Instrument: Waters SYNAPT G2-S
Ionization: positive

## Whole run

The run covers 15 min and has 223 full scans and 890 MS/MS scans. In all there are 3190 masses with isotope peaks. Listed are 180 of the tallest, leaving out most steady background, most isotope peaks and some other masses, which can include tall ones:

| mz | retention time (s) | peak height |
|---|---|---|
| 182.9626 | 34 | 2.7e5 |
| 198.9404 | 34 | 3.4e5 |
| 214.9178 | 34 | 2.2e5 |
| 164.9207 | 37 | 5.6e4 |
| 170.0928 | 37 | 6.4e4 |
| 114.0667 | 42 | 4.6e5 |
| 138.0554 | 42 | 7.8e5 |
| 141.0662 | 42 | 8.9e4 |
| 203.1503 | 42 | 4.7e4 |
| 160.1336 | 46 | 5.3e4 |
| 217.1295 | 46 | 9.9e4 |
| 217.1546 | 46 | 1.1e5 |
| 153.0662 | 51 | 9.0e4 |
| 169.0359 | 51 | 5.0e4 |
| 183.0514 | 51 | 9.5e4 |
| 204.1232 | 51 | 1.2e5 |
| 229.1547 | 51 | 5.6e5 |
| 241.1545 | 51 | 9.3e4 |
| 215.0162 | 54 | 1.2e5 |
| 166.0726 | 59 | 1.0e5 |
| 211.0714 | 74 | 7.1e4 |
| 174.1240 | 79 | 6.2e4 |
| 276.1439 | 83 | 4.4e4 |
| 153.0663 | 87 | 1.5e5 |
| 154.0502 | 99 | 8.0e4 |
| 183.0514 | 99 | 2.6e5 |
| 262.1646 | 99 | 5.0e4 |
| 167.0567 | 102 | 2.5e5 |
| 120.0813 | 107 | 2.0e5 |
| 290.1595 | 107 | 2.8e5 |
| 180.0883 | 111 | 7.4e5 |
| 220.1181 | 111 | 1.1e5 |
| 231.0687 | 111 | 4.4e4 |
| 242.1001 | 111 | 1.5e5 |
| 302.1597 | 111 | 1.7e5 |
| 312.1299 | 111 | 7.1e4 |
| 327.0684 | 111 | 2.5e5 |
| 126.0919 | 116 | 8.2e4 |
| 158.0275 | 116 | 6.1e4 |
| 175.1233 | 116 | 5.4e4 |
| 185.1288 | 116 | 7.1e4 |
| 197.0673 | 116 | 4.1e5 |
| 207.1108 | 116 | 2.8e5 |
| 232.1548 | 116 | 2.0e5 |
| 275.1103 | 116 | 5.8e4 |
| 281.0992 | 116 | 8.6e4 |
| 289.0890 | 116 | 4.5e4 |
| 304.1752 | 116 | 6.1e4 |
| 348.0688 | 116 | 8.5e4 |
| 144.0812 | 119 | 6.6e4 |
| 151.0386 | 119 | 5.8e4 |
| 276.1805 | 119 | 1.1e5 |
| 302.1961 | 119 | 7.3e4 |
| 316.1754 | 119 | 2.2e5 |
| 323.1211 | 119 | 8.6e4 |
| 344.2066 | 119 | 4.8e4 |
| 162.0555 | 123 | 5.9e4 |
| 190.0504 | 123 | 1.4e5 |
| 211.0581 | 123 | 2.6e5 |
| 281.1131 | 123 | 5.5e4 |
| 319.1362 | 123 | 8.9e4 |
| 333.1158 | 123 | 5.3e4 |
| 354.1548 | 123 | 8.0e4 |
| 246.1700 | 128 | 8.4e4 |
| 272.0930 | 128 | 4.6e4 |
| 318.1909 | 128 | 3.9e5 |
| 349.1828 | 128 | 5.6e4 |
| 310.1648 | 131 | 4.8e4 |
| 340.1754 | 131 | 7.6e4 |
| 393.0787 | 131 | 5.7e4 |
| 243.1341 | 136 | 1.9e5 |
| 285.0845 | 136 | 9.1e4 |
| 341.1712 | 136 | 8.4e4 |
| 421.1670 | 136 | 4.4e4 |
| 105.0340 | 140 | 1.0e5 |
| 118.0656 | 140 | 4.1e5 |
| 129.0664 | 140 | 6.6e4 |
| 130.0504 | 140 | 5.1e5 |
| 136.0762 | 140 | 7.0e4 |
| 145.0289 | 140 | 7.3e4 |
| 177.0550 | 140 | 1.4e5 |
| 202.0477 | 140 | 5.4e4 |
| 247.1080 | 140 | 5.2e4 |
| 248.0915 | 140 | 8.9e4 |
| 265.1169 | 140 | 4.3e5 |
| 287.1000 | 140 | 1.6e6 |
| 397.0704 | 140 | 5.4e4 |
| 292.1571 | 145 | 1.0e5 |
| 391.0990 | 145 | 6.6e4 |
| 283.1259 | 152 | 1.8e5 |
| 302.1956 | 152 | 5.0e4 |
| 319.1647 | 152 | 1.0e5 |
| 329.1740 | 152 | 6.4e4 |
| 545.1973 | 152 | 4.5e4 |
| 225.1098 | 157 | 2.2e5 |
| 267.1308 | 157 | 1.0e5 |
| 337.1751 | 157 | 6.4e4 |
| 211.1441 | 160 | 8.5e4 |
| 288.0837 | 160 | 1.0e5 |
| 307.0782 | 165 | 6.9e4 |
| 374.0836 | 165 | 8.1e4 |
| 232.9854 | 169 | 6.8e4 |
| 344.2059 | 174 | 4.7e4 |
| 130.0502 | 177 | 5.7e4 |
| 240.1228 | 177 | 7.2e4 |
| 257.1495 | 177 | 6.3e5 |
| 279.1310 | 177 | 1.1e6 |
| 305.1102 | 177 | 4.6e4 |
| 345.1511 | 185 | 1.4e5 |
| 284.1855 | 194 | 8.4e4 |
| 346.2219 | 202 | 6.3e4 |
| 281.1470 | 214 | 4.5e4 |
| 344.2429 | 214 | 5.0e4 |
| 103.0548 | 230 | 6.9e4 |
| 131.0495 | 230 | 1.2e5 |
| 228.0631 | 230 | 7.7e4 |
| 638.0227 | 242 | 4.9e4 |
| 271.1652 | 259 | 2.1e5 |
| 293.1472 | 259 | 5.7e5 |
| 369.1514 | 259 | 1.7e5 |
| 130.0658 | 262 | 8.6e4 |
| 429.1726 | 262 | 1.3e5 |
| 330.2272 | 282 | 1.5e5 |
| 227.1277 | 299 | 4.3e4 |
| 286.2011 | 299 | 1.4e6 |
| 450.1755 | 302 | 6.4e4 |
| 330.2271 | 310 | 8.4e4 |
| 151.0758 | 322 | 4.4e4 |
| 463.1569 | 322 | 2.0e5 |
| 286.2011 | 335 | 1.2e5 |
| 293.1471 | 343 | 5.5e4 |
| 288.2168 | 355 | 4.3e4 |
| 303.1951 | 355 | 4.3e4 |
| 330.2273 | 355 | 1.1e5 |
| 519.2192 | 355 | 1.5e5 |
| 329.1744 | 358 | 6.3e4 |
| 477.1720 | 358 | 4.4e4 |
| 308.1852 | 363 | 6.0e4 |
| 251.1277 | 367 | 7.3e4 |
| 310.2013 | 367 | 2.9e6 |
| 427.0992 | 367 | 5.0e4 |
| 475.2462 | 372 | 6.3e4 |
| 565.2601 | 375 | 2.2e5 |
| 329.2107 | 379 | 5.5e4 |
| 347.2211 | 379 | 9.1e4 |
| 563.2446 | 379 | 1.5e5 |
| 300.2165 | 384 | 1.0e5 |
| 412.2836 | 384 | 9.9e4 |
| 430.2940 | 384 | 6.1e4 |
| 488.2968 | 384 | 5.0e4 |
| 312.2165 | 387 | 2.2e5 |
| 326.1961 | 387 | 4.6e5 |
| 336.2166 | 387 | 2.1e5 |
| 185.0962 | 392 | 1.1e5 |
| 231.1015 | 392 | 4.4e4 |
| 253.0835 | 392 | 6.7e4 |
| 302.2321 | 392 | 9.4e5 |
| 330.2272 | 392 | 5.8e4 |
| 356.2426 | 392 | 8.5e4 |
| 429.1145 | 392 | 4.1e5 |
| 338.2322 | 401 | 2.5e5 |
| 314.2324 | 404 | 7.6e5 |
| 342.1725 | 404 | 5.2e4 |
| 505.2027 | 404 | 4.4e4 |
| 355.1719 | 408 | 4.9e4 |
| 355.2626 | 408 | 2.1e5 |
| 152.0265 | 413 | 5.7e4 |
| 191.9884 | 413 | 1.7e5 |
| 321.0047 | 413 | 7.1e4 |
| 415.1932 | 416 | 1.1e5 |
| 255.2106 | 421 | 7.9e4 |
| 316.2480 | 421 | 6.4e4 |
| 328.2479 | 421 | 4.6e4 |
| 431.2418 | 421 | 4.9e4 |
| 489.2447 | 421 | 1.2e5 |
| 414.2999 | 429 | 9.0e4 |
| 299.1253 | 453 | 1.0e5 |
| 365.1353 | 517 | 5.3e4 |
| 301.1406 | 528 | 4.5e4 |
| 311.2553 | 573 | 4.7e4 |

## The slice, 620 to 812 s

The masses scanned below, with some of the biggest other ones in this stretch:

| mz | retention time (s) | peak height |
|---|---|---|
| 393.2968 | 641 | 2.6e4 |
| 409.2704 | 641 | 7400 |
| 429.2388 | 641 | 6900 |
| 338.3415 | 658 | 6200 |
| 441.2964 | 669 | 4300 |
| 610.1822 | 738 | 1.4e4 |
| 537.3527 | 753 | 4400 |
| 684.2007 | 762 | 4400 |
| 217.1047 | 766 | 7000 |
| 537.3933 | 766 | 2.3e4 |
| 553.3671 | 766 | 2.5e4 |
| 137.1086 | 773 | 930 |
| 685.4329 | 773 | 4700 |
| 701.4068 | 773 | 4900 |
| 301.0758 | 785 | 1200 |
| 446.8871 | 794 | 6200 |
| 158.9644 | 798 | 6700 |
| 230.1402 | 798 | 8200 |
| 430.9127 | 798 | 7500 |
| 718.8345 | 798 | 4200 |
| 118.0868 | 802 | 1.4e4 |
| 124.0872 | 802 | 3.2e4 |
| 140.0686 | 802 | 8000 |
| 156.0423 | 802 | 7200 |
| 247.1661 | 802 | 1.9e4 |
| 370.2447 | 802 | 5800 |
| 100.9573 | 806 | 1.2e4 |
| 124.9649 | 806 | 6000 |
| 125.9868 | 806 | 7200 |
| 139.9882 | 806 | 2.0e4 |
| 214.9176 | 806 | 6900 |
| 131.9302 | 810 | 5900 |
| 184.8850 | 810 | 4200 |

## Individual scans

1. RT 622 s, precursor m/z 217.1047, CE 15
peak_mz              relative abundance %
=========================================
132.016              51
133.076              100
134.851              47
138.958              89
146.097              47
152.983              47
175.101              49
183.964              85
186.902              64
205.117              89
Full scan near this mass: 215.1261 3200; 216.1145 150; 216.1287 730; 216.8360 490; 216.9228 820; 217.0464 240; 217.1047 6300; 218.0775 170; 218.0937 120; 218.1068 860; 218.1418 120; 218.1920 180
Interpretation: Unknown.

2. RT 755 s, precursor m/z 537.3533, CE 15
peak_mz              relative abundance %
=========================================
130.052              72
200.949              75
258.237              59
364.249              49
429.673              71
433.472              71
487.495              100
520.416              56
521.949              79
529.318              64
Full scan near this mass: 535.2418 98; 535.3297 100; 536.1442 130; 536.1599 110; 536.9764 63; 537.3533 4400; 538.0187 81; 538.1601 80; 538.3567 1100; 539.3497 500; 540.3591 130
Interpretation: Best ion formula, uncertain: C29H54KO6+. Another ion of the same compound would help confirm this. Much of the strong signal is not assigned to this ion.

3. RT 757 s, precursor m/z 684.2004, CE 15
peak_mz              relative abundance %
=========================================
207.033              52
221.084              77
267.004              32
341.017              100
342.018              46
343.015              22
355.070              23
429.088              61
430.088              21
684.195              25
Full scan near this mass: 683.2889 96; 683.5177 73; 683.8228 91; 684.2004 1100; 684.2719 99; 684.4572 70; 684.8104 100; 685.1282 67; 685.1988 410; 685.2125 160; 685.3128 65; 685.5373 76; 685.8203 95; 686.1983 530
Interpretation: Likely siloxane background ion.

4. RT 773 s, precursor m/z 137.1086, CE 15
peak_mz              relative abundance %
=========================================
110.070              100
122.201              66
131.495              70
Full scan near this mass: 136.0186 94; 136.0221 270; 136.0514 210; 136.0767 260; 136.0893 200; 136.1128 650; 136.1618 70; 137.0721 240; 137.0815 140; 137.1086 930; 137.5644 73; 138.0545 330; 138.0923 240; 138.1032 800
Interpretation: Best ion formula, uncertain: C8H13N2+. This scan alone may not settle the call. Much of the strong signal is not assigned to this ion. The spectrum may be mixed.

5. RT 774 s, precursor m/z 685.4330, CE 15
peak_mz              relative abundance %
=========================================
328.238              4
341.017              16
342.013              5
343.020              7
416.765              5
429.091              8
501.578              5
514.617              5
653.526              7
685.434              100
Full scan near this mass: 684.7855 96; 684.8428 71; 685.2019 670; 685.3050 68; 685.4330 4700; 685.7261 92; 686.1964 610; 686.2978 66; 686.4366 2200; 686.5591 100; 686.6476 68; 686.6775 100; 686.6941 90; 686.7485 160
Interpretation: Best ion formula, uncertain: C42H63NaO4P+. Another ion of the same compound would help confirm this.

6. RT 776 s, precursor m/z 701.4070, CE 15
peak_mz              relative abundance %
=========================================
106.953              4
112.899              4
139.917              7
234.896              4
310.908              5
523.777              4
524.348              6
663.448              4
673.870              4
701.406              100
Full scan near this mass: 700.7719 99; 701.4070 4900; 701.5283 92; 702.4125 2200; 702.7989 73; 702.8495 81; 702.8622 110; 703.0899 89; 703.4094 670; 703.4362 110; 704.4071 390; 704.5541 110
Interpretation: Best ion formula, uncertain: C42H63KO4P+. Another ion of the same compound would help confirm this.

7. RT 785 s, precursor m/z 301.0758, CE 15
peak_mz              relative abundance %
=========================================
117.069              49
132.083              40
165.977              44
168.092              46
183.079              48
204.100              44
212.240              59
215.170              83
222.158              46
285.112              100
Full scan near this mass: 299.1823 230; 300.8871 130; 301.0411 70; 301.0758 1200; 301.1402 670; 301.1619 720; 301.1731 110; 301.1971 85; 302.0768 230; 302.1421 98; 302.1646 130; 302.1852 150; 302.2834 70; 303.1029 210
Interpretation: The ion is C18H15NaOP+. Another ion of the same compound would help confirm this. Much of the strong signal is not assigned to this ion. The spectrum may be mixed.

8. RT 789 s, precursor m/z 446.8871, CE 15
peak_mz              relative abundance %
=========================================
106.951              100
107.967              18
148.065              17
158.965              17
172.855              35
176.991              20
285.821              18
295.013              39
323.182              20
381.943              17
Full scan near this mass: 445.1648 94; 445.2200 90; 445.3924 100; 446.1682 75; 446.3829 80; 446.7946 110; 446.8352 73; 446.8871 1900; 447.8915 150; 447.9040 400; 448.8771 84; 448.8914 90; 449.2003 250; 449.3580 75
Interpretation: Likely inorganic or metal-containing ion. This scan alone may not settle the call.

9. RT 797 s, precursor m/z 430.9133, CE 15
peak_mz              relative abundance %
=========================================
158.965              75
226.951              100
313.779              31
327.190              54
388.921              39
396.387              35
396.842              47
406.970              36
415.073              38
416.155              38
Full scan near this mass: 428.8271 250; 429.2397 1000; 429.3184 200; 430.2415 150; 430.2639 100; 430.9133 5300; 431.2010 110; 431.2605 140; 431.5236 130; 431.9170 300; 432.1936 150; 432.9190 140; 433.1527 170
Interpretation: Likely salt cluster ion. This scan alone may not settle the call.

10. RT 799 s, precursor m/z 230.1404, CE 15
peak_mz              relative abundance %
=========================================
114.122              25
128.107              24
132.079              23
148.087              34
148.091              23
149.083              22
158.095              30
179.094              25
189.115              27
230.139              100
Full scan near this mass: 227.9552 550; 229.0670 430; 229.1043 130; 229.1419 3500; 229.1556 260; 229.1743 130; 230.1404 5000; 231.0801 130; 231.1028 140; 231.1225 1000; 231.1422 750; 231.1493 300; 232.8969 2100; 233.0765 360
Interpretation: Best ion formula, uncertain: C12H16N5+. This spectrum alone may not be enough to confirm it. Much of the strong signal is not assigned to this ion.

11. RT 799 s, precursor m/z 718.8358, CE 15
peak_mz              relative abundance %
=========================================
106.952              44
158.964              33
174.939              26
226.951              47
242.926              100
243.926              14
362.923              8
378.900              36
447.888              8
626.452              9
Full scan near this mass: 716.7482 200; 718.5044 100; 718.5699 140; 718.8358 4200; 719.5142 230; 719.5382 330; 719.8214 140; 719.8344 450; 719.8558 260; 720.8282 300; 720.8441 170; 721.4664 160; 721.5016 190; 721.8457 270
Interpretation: Likely salt cluster ion: C10H10O20Na10K+.

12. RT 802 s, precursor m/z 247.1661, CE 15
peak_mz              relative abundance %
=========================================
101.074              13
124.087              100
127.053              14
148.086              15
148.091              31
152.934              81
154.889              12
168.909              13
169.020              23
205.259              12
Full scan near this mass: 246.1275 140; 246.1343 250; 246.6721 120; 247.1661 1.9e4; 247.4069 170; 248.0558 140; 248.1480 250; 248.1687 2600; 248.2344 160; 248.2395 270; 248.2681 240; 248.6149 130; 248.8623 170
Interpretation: The ion is C12H19N6+. This scan alone may not settle the call. Much of the strong signal is not assigned to this ion.

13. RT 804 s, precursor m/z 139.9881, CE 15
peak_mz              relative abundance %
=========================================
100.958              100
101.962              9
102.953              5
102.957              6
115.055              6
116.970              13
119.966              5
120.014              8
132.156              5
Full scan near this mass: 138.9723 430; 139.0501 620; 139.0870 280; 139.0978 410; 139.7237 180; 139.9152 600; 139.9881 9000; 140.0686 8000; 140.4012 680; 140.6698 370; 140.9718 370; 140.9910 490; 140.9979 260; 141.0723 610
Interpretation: Likely inorganic or metal-containing ion. The spectrum may be mixed.

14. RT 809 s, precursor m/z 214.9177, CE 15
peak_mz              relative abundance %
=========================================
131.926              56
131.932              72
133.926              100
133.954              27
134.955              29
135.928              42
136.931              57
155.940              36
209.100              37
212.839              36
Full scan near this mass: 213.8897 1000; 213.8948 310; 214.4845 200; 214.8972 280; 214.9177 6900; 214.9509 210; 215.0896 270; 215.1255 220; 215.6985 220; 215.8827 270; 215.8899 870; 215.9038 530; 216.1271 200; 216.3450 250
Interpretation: Likely inorganic or metal-containing ion. This scan alone may not settle the call.

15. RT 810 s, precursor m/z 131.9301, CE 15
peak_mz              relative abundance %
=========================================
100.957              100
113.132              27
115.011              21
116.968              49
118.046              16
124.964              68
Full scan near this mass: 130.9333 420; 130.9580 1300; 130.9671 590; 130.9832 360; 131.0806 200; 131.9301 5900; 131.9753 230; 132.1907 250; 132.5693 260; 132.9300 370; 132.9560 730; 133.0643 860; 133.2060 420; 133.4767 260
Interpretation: Likely inorganic or metal-containing ion. This scan alone may not settle the call.

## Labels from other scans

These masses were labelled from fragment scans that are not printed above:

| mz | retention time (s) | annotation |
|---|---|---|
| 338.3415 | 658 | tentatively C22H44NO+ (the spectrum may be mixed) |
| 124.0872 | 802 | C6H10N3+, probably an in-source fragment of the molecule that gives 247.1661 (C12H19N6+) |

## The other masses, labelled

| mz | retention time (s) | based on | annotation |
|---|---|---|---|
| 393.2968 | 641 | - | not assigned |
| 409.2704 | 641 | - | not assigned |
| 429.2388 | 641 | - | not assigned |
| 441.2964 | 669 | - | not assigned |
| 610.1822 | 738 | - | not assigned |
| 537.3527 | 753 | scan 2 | tentatively C29H54KO6+ (the spectrum may be mixed) |
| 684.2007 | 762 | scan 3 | probably a siloxane background ion |
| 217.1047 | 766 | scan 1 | not assigned |
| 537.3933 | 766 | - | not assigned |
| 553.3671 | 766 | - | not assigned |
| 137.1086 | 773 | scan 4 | tentatively C8H13N2+ (the spectrum may be mixed) |
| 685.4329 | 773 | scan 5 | tentatively C42H63NaO4P+ |
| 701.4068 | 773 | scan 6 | tentatively C42H63KO4P+ |
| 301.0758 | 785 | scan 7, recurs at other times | probably C18H15NaOP+ (the spectrum may be mixed) (perhaps background, or a peak's tail) |
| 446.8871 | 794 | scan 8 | probably an inorganic or metal-containing ion |
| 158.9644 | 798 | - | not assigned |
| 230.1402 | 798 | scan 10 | tentatively C12H16N5+ (the spectrum may be mixed) |
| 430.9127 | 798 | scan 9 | probably a salt cluster ion |
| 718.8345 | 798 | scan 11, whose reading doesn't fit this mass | not assigned |
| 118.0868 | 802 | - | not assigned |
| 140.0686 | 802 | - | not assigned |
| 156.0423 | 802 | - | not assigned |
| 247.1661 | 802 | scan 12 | probably C12H19N6+ (the spectrum may be mixed) |
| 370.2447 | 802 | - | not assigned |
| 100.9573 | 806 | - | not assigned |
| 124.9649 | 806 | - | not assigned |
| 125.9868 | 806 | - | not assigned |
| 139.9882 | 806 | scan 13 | probably an inorganic or metal-containing ion |
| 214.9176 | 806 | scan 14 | probably an inorganic or metal-containing ion |
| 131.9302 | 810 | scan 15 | probably an inorganic or metal-containing ion |
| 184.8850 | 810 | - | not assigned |